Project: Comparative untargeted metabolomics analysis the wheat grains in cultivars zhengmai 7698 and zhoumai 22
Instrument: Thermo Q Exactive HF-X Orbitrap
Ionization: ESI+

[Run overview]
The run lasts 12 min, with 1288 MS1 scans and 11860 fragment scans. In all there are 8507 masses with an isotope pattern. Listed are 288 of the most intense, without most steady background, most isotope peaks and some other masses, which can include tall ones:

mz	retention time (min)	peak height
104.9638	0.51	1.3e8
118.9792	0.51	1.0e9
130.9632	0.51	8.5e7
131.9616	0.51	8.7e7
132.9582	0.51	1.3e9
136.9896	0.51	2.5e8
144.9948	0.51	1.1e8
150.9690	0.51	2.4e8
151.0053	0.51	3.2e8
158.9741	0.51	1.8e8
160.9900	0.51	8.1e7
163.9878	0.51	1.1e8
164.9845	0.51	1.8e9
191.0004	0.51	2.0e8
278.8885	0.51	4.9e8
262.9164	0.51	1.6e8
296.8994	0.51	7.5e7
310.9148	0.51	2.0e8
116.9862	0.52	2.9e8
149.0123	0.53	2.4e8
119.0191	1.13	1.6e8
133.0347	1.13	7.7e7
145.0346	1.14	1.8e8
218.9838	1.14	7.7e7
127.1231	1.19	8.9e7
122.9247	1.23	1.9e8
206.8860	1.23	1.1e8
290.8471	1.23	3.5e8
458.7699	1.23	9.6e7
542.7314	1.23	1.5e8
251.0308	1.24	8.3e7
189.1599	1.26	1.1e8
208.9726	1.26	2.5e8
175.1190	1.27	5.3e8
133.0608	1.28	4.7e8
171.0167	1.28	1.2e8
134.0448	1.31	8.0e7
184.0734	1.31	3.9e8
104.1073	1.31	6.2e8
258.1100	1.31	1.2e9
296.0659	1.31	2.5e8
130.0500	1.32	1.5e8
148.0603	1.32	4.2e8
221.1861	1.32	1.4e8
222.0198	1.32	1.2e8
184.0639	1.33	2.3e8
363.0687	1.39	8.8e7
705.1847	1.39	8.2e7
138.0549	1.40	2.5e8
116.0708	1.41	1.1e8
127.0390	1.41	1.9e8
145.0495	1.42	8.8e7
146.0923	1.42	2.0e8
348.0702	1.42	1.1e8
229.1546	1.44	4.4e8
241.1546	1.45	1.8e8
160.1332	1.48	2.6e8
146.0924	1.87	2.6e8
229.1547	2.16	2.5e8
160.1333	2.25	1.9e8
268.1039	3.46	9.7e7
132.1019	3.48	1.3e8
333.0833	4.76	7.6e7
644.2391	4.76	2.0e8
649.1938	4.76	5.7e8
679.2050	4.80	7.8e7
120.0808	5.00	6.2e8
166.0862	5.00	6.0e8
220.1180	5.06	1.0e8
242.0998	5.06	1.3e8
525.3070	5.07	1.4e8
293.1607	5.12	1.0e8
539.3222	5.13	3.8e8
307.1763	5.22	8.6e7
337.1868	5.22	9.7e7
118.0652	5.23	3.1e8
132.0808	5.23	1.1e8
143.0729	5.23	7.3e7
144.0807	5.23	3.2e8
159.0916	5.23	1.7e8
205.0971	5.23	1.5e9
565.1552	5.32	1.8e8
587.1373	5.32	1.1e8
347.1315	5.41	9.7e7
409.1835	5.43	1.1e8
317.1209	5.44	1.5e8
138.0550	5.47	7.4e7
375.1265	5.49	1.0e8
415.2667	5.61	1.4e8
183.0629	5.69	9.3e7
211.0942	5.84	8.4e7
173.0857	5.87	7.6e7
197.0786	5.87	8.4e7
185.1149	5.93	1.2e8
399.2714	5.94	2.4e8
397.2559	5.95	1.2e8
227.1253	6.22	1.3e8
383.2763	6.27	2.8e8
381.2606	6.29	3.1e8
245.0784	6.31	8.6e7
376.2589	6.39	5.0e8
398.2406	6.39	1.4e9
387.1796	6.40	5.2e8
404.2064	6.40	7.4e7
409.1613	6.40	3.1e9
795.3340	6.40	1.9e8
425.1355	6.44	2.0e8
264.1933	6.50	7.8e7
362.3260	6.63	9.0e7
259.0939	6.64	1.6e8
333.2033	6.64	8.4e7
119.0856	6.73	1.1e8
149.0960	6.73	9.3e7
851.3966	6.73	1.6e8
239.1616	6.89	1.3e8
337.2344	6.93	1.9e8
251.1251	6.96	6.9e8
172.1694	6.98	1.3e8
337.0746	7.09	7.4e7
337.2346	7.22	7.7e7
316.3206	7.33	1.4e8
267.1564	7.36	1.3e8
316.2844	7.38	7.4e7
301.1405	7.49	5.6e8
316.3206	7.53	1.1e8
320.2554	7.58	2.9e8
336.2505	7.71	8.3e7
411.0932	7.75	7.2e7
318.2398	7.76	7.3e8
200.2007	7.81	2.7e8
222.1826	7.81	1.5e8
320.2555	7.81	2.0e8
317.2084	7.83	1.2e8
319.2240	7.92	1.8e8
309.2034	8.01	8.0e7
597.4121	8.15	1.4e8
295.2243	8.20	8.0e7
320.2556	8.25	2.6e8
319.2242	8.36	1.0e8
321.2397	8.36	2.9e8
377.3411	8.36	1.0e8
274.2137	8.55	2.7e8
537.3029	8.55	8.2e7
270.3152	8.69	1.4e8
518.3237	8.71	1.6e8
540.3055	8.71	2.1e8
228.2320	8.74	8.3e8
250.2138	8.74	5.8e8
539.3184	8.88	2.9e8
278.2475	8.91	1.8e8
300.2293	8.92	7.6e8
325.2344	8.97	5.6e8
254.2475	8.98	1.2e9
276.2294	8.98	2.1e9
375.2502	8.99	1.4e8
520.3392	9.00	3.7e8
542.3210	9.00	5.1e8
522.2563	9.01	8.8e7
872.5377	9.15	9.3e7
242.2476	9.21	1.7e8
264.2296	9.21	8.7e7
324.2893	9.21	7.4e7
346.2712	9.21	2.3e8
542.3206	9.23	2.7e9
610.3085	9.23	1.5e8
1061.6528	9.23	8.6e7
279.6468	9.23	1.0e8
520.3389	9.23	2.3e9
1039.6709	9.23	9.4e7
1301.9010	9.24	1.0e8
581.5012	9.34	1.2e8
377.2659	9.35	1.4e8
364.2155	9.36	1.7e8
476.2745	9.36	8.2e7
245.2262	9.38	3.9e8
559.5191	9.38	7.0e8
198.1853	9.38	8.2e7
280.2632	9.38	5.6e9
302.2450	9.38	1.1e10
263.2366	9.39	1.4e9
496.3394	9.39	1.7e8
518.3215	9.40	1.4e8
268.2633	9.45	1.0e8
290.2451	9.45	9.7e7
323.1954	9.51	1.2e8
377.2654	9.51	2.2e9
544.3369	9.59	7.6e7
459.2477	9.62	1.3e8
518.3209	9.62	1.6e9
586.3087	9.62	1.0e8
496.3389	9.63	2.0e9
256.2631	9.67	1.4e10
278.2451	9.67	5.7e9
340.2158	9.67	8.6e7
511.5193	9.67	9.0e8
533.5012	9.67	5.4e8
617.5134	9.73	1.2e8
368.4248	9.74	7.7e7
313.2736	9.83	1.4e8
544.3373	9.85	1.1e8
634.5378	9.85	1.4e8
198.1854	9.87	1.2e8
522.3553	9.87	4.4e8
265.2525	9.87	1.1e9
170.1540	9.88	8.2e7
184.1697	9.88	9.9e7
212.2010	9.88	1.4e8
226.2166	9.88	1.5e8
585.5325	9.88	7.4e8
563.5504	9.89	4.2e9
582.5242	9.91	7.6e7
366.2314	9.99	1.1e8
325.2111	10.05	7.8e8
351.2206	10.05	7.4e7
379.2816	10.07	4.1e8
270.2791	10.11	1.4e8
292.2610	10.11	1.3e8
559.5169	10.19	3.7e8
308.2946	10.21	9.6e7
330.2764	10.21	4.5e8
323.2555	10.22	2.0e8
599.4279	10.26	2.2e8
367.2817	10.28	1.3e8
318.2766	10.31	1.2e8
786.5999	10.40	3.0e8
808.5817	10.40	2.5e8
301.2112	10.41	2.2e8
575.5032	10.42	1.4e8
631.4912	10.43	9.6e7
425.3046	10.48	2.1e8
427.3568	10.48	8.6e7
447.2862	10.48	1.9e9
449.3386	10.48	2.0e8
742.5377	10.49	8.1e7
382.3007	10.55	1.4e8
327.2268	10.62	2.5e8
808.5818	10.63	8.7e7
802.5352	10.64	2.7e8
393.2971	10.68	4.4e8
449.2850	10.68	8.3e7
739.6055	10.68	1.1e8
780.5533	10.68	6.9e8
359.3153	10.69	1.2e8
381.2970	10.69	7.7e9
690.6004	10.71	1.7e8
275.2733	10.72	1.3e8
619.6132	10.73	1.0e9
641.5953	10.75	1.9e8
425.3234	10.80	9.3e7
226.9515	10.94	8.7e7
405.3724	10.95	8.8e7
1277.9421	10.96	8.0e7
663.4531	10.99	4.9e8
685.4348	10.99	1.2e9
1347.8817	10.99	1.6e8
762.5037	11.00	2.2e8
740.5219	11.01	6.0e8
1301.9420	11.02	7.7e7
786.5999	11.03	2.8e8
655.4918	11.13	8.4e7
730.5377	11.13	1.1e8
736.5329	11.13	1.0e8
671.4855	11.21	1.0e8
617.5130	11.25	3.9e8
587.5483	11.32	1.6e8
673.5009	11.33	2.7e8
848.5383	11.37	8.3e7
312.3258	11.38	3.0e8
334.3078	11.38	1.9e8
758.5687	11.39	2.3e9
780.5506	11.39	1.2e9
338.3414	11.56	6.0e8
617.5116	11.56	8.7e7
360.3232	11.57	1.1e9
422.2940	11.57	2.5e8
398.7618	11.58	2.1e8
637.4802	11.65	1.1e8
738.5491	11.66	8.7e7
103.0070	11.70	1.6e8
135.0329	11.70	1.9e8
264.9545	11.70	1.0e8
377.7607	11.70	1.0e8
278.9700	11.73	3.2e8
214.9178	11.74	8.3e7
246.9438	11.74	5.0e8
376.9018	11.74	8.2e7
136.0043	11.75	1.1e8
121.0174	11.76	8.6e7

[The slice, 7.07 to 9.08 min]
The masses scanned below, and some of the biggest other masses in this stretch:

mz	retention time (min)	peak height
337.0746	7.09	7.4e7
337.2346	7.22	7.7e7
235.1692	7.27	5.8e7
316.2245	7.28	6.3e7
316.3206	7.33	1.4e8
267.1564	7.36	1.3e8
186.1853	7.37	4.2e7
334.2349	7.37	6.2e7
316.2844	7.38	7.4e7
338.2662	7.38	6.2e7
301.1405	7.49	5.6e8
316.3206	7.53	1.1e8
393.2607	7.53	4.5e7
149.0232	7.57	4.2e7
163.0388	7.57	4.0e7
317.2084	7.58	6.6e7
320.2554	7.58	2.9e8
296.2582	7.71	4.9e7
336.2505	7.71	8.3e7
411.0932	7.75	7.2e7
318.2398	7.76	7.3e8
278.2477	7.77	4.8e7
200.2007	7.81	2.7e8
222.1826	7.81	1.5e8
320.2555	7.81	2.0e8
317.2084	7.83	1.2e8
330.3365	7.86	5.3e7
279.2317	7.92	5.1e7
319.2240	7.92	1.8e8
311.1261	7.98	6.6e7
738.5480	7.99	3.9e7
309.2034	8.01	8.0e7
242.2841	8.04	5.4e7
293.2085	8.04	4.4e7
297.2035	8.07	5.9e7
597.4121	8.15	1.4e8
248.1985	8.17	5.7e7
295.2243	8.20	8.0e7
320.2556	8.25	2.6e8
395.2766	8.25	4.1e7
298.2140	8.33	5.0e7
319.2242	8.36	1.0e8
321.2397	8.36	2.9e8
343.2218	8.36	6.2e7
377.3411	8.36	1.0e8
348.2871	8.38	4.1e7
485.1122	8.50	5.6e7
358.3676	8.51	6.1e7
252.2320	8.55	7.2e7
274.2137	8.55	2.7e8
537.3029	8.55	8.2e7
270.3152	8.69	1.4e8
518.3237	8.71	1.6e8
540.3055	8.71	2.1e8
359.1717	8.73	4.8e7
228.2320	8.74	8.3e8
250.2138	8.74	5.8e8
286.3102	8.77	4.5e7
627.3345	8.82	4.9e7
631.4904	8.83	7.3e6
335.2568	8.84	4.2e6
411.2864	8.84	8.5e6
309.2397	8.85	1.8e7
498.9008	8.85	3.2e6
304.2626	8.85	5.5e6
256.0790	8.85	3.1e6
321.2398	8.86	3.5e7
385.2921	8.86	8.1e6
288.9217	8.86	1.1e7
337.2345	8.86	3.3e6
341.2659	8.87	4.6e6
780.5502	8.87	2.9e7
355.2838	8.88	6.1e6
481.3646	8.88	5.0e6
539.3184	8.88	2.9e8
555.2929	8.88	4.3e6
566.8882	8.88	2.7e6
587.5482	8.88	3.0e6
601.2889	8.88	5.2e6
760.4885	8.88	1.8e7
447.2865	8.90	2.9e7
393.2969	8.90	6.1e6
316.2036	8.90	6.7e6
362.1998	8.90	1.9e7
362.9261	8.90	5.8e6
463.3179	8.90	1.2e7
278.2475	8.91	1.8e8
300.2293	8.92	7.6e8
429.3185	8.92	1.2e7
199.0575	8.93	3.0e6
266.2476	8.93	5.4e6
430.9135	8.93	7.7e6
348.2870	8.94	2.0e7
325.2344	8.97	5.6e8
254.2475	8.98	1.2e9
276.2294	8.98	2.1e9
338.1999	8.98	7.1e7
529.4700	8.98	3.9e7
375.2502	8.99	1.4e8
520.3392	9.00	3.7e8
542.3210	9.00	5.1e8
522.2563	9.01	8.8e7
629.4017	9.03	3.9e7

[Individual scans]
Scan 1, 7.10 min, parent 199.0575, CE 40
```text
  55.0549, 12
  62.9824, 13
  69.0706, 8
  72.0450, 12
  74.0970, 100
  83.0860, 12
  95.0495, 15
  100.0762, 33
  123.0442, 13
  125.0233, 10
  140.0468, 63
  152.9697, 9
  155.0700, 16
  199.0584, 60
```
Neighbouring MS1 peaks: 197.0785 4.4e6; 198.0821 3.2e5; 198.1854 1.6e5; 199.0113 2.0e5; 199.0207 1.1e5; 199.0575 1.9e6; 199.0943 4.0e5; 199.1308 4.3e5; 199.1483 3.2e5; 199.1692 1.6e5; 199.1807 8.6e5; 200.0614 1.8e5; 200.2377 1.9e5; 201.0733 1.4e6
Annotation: Best ion formula, uncertain: C7H12NaO5+. The call may need more than this one scan. The spectrum may be mixed.

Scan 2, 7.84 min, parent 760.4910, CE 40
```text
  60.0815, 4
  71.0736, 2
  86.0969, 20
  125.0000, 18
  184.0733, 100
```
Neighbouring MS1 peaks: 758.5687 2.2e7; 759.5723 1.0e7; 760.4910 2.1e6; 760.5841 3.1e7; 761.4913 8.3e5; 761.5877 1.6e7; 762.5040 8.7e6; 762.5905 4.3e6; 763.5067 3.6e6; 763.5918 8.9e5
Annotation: Best ion formula, uncertain: C41H72NNaO8P+. This scan alone may not settle the call. Confidence 0.85. The spectrum may be mixed.
Annotated peaks:
  86.0969 = C5H12N+

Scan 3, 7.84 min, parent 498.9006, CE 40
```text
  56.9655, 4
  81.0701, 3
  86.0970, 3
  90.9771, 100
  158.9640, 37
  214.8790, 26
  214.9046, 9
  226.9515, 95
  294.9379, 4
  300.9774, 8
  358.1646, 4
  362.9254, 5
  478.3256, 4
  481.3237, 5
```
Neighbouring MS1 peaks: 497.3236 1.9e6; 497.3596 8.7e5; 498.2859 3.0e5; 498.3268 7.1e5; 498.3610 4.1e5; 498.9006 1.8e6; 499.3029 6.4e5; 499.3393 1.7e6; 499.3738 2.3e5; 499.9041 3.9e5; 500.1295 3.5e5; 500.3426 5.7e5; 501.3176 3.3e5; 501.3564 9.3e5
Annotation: Likely salt cluster ion. Confidence 0.96. The spectrum may be mixed.

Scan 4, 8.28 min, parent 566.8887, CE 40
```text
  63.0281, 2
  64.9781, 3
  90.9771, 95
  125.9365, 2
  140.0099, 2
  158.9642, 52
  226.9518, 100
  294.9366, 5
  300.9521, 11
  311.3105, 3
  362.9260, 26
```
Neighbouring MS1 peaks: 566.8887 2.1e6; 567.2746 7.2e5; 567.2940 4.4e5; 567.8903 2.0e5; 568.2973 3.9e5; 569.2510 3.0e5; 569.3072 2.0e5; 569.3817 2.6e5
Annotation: Likely salt cluster ion. Confidence 0.80.

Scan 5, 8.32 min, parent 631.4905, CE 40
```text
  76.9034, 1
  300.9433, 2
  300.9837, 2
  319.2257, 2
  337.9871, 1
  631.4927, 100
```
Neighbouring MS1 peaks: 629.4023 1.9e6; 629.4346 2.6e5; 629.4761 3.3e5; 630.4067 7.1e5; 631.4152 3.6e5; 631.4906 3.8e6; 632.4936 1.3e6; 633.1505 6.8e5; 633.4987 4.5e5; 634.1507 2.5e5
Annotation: Composition C37H68NaO6+; not identified further. This scan alone may not settle the call.

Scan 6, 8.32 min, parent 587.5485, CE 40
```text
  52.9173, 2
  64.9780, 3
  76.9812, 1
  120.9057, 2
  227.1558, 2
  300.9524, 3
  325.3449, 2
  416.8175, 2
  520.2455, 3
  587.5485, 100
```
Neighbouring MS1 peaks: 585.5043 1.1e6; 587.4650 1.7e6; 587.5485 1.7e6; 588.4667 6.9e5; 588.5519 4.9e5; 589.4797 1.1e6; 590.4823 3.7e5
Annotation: Likely inorganic or metal-containing ion. Confidence 0.65.

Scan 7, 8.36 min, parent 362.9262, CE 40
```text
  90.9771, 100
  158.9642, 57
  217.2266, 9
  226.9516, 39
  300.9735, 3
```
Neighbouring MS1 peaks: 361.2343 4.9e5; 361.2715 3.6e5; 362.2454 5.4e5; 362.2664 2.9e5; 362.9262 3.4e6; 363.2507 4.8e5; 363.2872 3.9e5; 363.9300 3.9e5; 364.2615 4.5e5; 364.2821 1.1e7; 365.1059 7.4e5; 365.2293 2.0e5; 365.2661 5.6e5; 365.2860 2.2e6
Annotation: Likely salt cluster ion. Confidence 0.80.

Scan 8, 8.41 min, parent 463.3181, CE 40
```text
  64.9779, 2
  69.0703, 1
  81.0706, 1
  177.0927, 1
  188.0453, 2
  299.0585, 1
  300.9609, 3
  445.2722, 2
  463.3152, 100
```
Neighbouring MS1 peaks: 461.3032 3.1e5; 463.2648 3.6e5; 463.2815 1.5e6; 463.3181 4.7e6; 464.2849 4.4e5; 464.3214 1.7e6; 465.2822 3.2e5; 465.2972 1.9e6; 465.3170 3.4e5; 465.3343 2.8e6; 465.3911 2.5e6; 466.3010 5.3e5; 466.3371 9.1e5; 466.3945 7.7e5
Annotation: Likely siloxane background ion. This scan alone may not settle the call. Confidence 0.93.

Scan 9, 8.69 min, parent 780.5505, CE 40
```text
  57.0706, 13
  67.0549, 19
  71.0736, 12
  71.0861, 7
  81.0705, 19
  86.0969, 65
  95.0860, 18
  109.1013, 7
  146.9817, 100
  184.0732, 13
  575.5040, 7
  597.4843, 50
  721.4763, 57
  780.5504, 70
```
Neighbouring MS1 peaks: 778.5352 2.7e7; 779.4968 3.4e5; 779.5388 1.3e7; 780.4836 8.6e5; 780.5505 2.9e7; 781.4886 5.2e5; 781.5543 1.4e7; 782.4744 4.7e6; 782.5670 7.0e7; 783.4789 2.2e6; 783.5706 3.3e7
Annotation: Ion C42H80NNaO8P+, likely [M+Na]+ of C42H80NO8P; structure open. Confidence 0.90.
Annotated peaks:
  780.5504 = C42H80NNaO8P+ (precursor)
  146.9817 = C2H5NaO4P+
  109.1013 = C8H13+
  95.0860 = C7H11+
  86.0969 = C5H12N+
  81.0705 = C6H9+
  71.0861 = C5H11+
  67.0549 = C5H7+
  57.0706 = C4H9+

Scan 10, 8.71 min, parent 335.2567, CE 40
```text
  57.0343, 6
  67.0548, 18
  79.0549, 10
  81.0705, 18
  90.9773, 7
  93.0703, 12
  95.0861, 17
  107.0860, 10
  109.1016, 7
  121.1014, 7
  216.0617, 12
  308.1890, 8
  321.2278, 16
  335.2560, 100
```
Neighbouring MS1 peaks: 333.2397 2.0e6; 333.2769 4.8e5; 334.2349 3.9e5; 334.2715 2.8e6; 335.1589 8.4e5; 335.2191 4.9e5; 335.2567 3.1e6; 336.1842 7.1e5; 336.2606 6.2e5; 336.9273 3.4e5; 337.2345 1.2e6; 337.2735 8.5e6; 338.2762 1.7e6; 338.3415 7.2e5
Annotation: By mass alone: 121.1014 C9H13+, 109.1016 C8H13+, 107.0860 C8H11+, 95.0861 C7H11+, 93.0703 C7H9+, 81.0705 C6H9+, 79.0549 C6H7+, 67.0548 C5H7+, 57.0343 C3H5O+. No confident formula. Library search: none.

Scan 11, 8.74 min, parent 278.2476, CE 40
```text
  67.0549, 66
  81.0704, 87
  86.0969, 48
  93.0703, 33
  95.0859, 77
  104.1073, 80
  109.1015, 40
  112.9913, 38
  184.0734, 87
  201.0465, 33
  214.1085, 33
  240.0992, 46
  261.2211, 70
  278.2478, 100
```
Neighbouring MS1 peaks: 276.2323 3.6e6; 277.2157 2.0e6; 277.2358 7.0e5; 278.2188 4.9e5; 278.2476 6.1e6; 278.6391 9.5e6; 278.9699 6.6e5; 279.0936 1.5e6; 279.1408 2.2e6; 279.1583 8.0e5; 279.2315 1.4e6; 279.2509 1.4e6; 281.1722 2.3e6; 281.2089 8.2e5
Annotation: Mass differences fit NH3 to 261.2211. By mass alone: 109.1015 C8H13+, 104.1073 C5H14NO+, 95.0859 C7H11+, 93.0703 C7H9+, 86.0969 C5H12N+, 81.0704 C6H9+, 67.0549 C5H7+. Often a marker: 104.1073 (choline); isomers are possible. No confident formula. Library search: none. The spectrum may be mixed.

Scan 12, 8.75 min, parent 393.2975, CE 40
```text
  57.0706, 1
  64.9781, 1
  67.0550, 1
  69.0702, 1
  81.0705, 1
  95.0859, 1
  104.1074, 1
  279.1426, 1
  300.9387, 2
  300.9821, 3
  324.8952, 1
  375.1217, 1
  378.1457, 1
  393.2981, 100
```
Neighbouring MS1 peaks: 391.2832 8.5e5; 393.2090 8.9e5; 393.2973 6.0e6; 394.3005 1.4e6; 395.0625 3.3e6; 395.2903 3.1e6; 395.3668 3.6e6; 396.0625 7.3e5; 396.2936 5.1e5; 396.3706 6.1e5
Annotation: Best ion formula, uncertain: C22H42NaO4+. The call may need more than this one scan.

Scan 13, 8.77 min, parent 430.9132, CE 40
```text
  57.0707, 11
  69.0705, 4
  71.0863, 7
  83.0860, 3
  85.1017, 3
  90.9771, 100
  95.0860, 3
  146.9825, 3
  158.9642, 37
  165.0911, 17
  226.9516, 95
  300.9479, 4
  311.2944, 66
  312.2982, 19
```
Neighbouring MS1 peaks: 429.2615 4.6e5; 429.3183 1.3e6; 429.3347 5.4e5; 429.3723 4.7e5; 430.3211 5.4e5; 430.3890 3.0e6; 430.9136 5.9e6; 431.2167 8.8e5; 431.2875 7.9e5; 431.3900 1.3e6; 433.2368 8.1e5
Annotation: By mass alone: 71.0863 C5H11+, 57.0707 C4H9+. No confident formula. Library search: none. The spectrum may be mixed.

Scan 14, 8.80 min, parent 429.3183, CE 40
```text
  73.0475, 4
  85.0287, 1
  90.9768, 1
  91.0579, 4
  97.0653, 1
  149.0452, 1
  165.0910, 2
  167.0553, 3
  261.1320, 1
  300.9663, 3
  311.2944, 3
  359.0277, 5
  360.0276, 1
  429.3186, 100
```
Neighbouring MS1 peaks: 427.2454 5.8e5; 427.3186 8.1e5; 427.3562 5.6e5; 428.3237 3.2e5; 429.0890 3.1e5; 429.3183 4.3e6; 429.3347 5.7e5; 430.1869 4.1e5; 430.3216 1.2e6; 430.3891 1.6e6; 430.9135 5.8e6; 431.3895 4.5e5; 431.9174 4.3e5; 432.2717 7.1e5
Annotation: Likely siloxane background ion. Confidence 0.95.

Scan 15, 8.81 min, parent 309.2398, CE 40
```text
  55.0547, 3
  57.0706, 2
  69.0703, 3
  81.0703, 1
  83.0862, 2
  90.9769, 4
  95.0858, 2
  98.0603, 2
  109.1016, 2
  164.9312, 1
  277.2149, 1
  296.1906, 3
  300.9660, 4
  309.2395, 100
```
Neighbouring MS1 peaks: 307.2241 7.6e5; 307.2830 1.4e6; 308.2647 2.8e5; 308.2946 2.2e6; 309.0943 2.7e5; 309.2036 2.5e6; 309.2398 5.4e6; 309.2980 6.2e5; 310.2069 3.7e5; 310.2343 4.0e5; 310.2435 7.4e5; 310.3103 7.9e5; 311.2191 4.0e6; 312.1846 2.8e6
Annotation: Mass differences fit CH4O to 277.2149. By mass alone: 109.1016 C8H13+, 98.0603 C5H8NO+, 95.0858 C7H11+, 83.0862 C6H11+, 81.0703 C6H9+, 69.0703 C5H9+, 57.0706 C4H9+, 55.0547 C4H7+. No confident formula. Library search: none.

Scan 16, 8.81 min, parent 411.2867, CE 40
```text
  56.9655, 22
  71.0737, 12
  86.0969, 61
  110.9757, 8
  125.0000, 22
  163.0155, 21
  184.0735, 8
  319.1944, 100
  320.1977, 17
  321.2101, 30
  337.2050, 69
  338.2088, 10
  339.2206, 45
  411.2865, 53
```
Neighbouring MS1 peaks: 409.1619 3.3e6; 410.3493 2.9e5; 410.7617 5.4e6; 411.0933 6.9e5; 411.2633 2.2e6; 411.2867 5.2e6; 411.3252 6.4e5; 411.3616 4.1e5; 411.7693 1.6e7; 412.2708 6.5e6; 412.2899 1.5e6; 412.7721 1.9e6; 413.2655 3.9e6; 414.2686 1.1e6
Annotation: By mass alone: 86.0969 C5H12N+. No confident formula. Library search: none. The spectrum may be mixed.

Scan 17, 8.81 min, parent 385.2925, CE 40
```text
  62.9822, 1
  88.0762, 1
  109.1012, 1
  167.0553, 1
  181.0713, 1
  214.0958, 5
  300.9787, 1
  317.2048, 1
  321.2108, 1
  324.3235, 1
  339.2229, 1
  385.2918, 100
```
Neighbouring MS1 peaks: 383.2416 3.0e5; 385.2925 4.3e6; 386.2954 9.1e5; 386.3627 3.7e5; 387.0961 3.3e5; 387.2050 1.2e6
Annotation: By mass alone: 109.1012 C8H13+, 88.0762 C4H10NO+. No confident formula. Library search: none.

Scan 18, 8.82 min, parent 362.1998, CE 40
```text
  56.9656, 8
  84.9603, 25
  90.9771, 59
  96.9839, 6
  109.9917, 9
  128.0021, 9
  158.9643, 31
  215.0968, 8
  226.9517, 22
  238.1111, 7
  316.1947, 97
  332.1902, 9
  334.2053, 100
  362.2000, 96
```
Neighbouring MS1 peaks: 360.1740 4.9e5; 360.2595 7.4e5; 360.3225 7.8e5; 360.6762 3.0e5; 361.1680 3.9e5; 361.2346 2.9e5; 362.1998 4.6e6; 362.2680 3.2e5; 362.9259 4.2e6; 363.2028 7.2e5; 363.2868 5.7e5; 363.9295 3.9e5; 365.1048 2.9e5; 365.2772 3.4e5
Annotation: Likely calcium adduct ion: CaC16H35N2O2Cl+. Confidence 0.57.

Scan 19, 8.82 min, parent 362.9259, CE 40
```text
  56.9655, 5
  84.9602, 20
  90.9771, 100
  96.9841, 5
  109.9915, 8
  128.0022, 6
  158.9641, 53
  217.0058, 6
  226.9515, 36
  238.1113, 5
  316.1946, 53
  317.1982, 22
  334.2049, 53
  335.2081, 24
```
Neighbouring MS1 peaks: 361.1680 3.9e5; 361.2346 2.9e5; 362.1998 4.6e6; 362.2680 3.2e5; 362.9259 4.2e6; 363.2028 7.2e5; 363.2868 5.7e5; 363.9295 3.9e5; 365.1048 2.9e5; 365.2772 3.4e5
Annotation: Likely salt cluster ion. This scan alone may not settle the call. Confidence 0.78. The spectrum may be mixed.

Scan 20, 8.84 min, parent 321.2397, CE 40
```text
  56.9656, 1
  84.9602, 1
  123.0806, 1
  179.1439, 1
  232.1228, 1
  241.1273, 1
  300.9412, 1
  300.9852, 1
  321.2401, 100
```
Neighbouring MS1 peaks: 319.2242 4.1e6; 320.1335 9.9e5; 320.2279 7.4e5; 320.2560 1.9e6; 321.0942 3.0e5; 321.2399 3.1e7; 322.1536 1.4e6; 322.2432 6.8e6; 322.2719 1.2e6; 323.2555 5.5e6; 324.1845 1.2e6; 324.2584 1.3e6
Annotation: Best ion formula, uncertain: C18H34NaO3+. Possibly formed in the source.

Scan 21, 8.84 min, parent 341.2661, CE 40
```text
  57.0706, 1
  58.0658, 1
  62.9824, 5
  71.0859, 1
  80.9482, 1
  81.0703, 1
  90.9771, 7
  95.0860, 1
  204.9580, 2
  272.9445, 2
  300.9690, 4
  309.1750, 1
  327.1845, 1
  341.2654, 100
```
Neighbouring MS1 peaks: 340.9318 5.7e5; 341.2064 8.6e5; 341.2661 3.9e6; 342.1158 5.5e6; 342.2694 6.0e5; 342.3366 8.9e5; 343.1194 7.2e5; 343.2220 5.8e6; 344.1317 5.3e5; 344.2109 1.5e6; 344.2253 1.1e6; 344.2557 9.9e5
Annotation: By mass alone: 95.0860 C7H11+, 81.0703 C6H9+, 71.0859 C5H11+, 58.0658 C3H8N+, 57.0706 C4H9+. No confident formula. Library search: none.

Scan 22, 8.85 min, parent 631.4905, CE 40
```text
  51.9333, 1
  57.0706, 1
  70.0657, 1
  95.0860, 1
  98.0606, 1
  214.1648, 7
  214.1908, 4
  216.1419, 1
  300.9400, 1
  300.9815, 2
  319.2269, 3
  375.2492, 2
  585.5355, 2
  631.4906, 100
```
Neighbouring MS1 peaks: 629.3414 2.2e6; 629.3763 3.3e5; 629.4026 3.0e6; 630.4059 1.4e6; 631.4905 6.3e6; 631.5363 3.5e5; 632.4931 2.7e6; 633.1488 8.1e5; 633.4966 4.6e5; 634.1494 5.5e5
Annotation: By mass alone: 98.0606 C5H8NO+, 95.0860 C7H11+, 70.0657 C4H8N+, 57.0706 C4H9+. No confident formula. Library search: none.

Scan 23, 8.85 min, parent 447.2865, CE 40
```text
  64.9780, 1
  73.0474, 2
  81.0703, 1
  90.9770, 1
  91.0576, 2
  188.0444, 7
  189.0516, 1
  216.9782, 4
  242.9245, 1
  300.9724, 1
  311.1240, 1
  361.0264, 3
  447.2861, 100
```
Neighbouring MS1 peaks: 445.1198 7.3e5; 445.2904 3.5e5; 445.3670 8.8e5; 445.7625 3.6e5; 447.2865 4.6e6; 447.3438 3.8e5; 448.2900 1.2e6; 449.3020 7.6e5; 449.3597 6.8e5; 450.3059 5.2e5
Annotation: Best ion formula, uncertain: C28H40NaO3+.

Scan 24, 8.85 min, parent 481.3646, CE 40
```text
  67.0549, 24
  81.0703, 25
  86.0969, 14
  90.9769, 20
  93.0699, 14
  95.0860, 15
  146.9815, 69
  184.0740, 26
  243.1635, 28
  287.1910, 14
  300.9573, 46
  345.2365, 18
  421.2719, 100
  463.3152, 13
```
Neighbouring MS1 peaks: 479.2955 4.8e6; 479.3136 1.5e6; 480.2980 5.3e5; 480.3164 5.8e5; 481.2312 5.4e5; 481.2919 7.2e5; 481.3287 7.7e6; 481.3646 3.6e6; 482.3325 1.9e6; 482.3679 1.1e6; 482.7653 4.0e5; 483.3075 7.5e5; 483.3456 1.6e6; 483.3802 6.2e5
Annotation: By mass alone: 95.0860 C7H11+, 93.0699 C7H9+, 86.0969 C5H12N+, 81.0703 C6H9+, 67.0549 C5H7+. No confident formula. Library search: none. The spectrum may be mixed.

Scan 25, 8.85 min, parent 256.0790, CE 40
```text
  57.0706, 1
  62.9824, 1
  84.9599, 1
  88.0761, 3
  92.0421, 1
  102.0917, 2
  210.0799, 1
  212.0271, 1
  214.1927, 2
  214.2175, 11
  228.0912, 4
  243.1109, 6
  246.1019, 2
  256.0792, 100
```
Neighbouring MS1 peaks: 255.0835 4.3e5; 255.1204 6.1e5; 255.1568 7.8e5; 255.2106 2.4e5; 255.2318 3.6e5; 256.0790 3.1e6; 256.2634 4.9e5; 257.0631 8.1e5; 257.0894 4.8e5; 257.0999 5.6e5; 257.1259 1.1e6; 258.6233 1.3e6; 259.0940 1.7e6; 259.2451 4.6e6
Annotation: Best ion formula, uncertain: C9H15NNaO6+. Possibly formed in the source.

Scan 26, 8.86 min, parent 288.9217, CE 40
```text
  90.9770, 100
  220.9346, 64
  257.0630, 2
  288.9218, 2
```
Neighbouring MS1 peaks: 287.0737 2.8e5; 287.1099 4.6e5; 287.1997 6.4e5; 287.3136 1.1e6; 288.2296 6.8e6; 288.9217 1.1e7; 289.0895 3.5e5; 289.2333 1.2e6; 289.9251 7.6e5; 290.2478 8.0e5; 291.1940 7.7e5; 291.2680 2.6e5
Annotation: Likely inorganic or metal-containing ion. This scan alone may not settle the call. Confidence 0.78.

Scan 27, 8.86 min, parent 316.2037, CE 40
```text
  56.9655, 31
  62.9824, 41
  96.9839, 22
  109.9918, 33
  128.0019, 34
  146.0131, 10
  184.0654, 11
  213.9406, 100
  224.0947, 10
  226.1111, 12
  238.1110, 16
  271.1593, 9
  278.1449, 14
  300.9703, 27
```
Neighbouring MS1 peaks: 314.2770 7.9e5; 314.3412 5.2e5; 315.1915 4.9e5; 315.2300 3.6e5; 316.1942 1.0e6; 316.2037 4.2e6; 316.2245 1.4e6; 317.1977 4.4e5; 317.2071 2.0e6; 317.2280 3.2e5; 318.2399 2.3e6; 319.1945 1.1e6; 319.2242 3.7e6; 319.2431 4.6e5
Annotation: No confident formula. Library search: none.

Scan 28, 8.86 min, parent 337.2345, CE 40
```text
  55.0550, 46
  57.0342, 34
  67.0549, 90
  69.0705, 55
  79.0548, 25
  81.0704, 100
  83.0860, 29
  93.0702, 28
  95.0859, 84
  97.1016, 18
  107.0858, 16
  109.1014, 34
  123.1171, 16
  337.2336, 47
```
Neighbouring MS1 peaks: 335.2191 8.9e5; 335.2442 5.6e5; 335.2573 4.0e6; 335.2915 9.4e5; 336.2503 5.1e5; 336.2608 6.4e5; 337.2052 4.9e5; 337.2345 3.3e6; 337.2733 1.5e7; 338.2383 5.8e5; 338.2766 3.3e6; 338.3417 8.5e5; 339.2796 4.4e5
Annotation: Best ion formula, uncertain: C18H34NaO4+. Confidence 0.53. The spectrum may be mixed.
Annotated peaks:
  337.2336 = C18H34NaO4+ (precursor)
  123.1171 = C9H15+
  109.1014 = C8H13+
  107.0858 = C8H11+
  97.1016 = C7H13+
  95.0859 = C7H11+
  93.0702 = C7H9+
  83.0860 = C6H11+
  81.0704 = C6H9+
  79.0548 = C6H7+
  69.0705 = C5H9+
  67.0549 = C5H7+
  57.0342 = C3H5O+
  55.0550 = C4H7+

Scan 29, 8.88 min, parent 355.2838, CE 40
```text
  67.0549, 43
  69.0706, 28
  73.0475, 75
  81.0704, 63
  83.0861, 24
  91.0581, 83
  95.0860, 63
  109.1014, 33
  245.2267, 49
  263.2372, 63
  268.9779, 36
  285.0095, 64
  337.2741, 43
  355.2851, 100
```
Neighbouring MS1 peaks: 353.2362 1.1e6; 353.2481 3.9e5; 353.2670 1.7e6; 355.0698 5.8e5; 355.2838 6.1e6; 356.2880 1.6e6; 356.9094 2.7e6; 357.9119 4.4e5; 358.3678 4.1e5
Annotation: Composition C21H39O4+; not identified further. Confidence 1.00.
Annotated peaks:
  355.2851 = C21H39O4+ (precursor)
  337.2741 = C21H37O3+ (H2O lost)
  263.2372 = C18H31O+ (C3H8O3 lost)
  245.2267 = C18H29+
  109.1014 = C8H13+
  95.0860 = C7H11+
  83.0861 = C6H11+
  81.0704 = C6H9+
  69.0706 = C5H9+
  67.0549 = C5H7+

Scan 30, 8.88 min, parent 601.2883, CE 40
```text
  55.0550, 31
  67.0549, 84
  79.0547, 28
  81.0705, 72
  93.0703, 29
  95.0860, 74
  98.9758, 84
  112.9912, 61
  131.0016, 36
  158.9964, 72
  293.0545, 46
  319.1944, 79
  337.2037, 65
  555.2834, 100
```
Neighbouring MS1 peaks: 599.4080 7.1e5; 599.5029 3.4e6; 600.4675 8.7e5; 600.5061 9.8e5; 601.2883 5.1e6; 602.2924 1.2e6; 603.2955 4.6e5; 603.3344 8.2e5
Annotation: Mass differences fit CH2O2 to 555.2834. By mass alone: 95.0860 C7H11+, 93.0703 C7H9+, 81.0705 C6H9+, 79.0547 C6H7+, 67.0549 C5H7+, 55.0550 C4H7+. No confident formula. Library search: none.

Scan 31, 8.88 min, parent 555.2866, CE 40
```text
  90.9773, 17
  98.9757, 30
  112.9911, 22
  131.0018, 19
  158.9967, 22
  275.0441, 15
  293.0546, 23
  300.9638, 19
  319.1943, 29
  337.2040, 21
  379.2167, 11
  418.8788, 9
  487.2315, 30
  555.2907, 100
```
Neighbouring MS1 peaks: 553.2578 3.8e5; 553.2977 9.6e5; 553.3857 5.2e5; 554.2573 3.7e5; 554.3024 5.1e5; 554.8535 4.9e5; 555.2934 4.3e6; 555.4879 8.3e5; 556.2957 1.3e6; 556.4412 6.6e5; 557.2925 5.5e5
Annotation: No confident formula. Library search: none.

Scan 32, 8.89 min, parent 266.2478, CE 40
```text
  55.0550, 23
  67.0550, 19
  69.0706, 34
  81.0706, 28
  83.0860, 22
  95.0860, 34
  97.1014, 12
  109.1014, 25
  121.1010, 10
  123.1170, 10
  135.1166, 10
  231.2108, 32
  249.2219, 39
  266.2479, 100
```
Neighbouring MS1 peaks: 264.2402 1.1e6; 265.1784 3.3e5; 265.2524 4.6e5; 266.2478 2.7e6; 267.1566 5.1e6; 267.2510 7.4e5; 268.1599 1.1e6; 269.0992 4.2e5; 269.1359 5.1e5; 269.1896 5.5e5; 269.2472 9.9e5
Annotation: Composition C17H32NO+; not identified further. Confidence 0.99.
Annotated peaks:
  266.2479 = C17H32NO+ (precursor)
  249.2219 = C17H29O+ (NH3 lost)
  231.2108 = C17H27+ (H2O + NH3 lost)
  135.1166 = C10H15+ (C7H17NO lost)
  123.1170 = C9H15+ (C8H17NO lost)
  121.1010 = C9H13+ (C8H19NO lost)
  109.1014 = C8H13+ (C9H19NO lost)
  97.1014 = C7H13+ (C10H19NO lost)
  95.0860 = C7H11+ (C10H21NO lost)
  83.0860 = C6H11+ (C11H21NO lost)
  81.0706 = C6H9+ (C11H23NO lost)
  69.0706 = C5H9+ (C12H23NO lost)
  67.0550 = C5H7+ (C12H25NO lost)
  55.0550 = C4H7+

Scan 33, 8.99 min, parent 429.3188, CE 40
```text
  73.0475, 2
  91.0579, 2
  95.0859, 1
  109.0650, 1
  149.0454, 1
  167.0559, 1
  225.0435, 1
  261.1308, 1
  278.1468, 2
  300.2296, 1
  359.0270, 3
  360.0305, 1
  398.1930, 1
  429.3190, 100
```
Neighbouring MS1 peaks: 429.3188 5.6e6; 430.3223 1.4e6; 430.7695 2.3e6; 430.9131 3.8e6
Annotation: Likely siloxane background ion. Confidence 0.95.

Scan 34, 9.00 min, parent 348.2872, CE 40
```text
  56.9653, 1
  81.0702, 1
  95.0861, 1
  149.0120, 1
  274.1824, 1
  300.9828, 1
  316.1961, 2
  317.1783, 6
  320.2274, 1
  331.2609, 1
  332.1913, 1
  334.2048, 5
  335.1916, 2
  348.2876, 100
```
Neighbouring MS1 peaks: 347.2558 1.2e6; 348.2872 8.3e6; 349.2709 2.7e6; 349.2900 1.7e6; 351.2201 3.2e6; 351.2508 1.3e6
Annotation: Mass differences fit NH3 to 331.2609. By mass alone: 95.0861 C7H11+, 81.0702 C6H9+. No confident formula. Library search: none.

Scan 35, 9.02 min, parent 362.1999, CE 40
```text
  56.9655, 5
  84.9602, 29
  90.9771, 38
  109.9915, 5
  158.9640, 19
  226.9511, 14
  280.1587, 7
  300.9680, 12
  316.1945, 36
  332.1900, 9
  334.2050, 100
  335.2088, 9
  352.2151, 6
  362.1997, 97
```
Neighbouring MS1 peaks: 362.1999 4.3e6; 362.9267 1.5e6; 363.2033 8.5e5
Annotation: Likely calcium adduct ion: CaC16H35N2O2Cl+. Confidence 0.57.

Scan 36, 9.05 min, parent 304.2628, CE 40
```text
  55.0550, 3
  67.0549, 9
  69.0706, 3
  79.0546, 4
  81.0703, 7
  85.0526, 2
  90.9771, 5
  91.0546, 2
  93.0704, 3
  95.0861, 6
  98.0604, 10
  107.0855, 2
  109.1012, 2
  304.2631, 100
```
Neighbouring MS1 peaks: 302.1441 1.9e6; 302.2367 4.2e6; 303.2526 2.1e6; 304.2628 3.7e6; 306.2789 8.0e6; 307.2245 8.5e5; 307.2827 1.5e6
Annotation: Best ion formula, uncertain: C20H34NO+. Confidence 0.59.
Structure candidates for C20H33NO [M+H]+, most likely first:
  CCC=CCC=CCC=CCCCCCCCC1=NCCO1 (in silico) 12%
  none of these 88%
Annotated peaks:
  304.2631 = C20H34NO+ (precursor)
  109.1012 = C8H13+ (C12H21NO lost)
  107.0855 = C8H11+ (C12H23NO lost)
  98.0604 = C5H8NO+
  95.0861 = C7H11+
  93.0704 = C7H9+
  91.0546 = C7H7+
  81.0703 = C6H9+
  79.0546 = C6H7+
  69.0706 = C5H9+
  67.0549 = C5H7+
  55.0550 = C4H7+

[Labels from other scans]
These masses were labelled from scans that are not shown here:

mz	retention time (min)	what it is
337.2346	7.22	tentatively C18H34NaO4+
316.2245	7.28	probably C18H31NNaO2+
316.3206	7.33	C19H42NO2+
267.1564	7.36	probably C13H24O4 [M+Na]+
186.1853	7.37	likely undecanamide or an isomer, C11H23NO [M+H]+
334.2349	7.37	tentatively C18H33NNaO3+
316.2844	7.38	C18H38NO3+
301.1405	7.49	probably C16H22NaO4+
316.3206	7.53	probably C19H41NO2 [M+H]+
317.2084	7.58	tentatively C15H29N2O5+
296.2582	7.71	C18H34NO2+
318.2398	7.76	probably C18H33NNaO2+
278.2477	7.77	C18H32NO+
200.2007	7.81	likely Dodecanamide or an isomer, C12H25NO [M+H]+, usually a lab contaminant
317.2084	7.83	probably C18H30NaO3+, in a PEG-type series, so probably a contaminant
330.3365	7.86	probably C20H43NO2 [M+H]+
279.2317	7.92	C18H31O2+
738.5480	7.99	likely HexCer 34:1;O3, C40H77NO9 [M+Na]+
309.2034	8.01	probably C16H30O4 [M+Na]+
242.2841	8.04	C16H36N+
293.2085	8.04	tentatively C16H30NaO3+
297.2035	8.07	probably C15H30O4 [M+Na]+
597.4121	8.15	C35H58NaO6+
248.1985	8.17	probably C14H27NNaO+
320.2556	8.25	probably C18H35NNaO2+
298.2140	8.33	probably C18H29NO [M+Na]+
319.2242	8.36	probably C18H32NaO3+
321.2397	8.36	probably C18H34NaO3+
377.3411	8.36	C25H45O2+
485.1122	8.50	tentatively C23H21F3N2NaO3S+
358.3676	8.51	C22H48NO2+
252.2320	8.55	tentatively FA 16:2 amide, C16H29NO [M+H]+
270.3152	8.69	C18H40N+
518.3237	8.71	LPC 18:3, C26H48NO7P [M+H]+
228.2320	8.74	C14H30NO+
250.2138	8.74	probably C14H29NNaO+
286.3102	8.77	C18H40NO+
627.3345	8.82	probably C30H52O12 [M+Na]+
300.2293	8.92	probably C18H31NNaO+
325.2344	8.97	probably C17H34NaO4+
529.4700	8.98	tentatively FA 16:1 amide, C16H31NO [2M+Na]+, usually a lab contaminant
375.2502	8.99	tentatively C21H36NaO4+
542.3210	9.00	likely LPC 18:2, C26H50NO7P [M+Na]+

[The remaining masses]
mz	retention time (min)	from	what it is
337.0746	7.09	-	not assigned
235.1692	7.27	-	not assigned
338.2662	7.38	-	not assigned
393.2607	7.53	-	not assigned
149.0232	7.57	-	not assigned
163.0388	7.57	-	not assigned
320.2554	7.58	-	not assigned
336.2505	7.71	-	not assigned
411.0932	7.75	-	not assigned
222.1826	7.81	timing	probably [M+Na]+ of the molecule that gives 200.2007 (likely Dodecanamide or an isomer), usually a lab contaminant
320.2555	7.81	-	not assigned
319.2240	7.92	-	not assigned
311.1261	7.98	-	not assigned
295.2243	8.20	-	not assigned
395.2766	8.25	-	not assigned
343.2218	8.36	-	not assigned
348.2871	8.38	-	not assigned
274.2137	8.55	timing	probably [M+Na]+ of the molecule that gives 252.2320 (tentatively FA 16:2 amide)
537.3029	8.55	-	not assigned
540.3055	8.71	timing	probably [M+Na]+ of the molecule that gives 518.3237 (LPC 18:3)
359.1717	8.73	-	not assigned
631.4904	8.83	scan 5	probably C37H68NaO6+
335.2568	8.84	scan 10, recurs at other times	not assigned (perhaps background, or a peak's tail)
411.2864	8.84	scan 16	not assigned
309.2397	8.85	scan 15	not assigned
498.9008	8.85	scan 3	probably a salt cluster ion
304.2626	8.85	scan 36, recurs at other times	tentatively C20H34NO+ (perhaps background, or a peak's tail)
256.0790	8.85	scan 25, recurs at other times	tentatively C9H15NNaO6+ (perhaps background, or a peak's tail)
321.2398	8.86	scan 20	tentatively C18H34NaO3+
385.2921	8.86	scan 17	not assigned
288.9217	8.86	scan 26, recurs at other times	probably an inorganic or metal-containing ion (perhaps background, or a peak's tail)
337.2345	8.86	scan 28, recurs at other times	tentatively C18H34NaO4+ (the spectrum may be mixed) (perhaps background, or a peak's tail)
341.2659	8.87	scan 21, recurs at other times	not assigned (perhaps background, or a peak's tail)
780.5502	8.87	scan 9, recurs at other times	probably C42H80NO8P [M+Na]+ (perhaps background, or a peak's tail)
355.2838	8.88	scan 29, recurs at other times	C21H39O4+ (perhaps background, or a peak's tail)
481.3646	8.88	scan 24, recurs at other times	not assigned (perhaps background, or a peak's tail)
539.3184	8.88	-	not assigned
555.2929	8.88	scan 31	not assigned
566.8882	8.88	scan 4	probably a salt cluster ion
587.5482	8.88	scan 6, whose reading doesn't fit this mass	not assigned
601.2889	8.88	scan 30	not assigned
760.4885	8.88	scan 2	tentatively C41H72NNaO8P+ (the spectrum may be mixed)
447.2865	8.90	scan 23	tentatively C28H40NaO3+
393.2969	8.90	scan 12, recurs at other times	tentatively C22H42NaO4+ (perhaps background, or a peak's tail)
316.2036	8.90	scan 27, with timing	probably [M+K]+ of the molecule that gives 300.2293 (C18H31NO)
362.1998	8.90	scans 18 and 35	probably a calcium adduct ion
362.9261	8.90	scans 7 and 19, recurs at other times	probably a salt cluster ion (perhaps background, or a peak's tail)
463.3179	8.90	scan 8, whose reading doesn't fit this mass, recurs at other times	not assigned (perhaps background, or a peak's tail)
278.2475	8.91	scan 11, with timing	probably [M+H]+ of the molecule that gives 300.2293 (C18H31NO)
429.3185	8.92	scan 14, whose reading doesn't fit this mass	not assigned
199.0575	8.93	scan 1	tentatively C7H12NaO5+ (the spectrum may be mixed)
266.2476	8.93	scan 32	C17H32NO+
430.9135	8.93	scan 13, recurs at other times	not assigned (perhaps background, or a peak's tail)
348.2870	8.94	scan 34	not assigned
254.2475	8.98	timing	probably [M+H]+ of the molecule that gives 529.4700 (tentatively FA 16:1 amide), usually a lab contaminant
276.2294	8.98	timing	probably [M+Na]+ of the molecule that gives 529.4700 (tentatively FA 16:1 amide), usually a lab contaminant
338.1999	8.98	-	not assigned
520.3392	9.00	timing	probably [M+H]+ of the molecule that gives 542.3210 (likely LPC 18:2)
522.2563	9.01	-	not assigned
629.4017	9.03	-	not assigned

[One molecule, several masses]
- At 7.81 min, 2 masses probably come from one molecule, likely Dodecanamide or an isomer (C12H25NO), usually a lab contaminant: 200.2007 [M+H]+ and 222.1826 [M+Na]+.
- At 8.55 min, 2 masses probably come from one molecule, tentatively FA 16:2 amide (C16H29NO): 252.2320 [M+H]+ and 274.2137 [M+Na]+.
- At 8.71 min, 2 masses probably come from one molecule, LPC 18:3 (C26H48NO7P): 518.3237 [M+H]+ and 540.3055 [M+Na]+.
- At 8.92 min, 3 masses probably come from one molecule, C18H31NO: 300.2293 [M+Na]+, 278.2475 [M+H]+ and 316.2036 [M+K]+.
- At 8.98 min, 3 masses probably come from one molecule, tentatively FA 16:1 amide (C16H31NO), usually a lab contaminant: 529.4700 [2M+Na]+, 254.2475 [M+H]+ and 276.2294 [M+Na]+.
- At 9.00 min, 2 masses probably come from one molecule, likely LPC 18:2 (C26H50NO7P): 542.3210 [M+Na]+ and 520.3392 [M+H]+.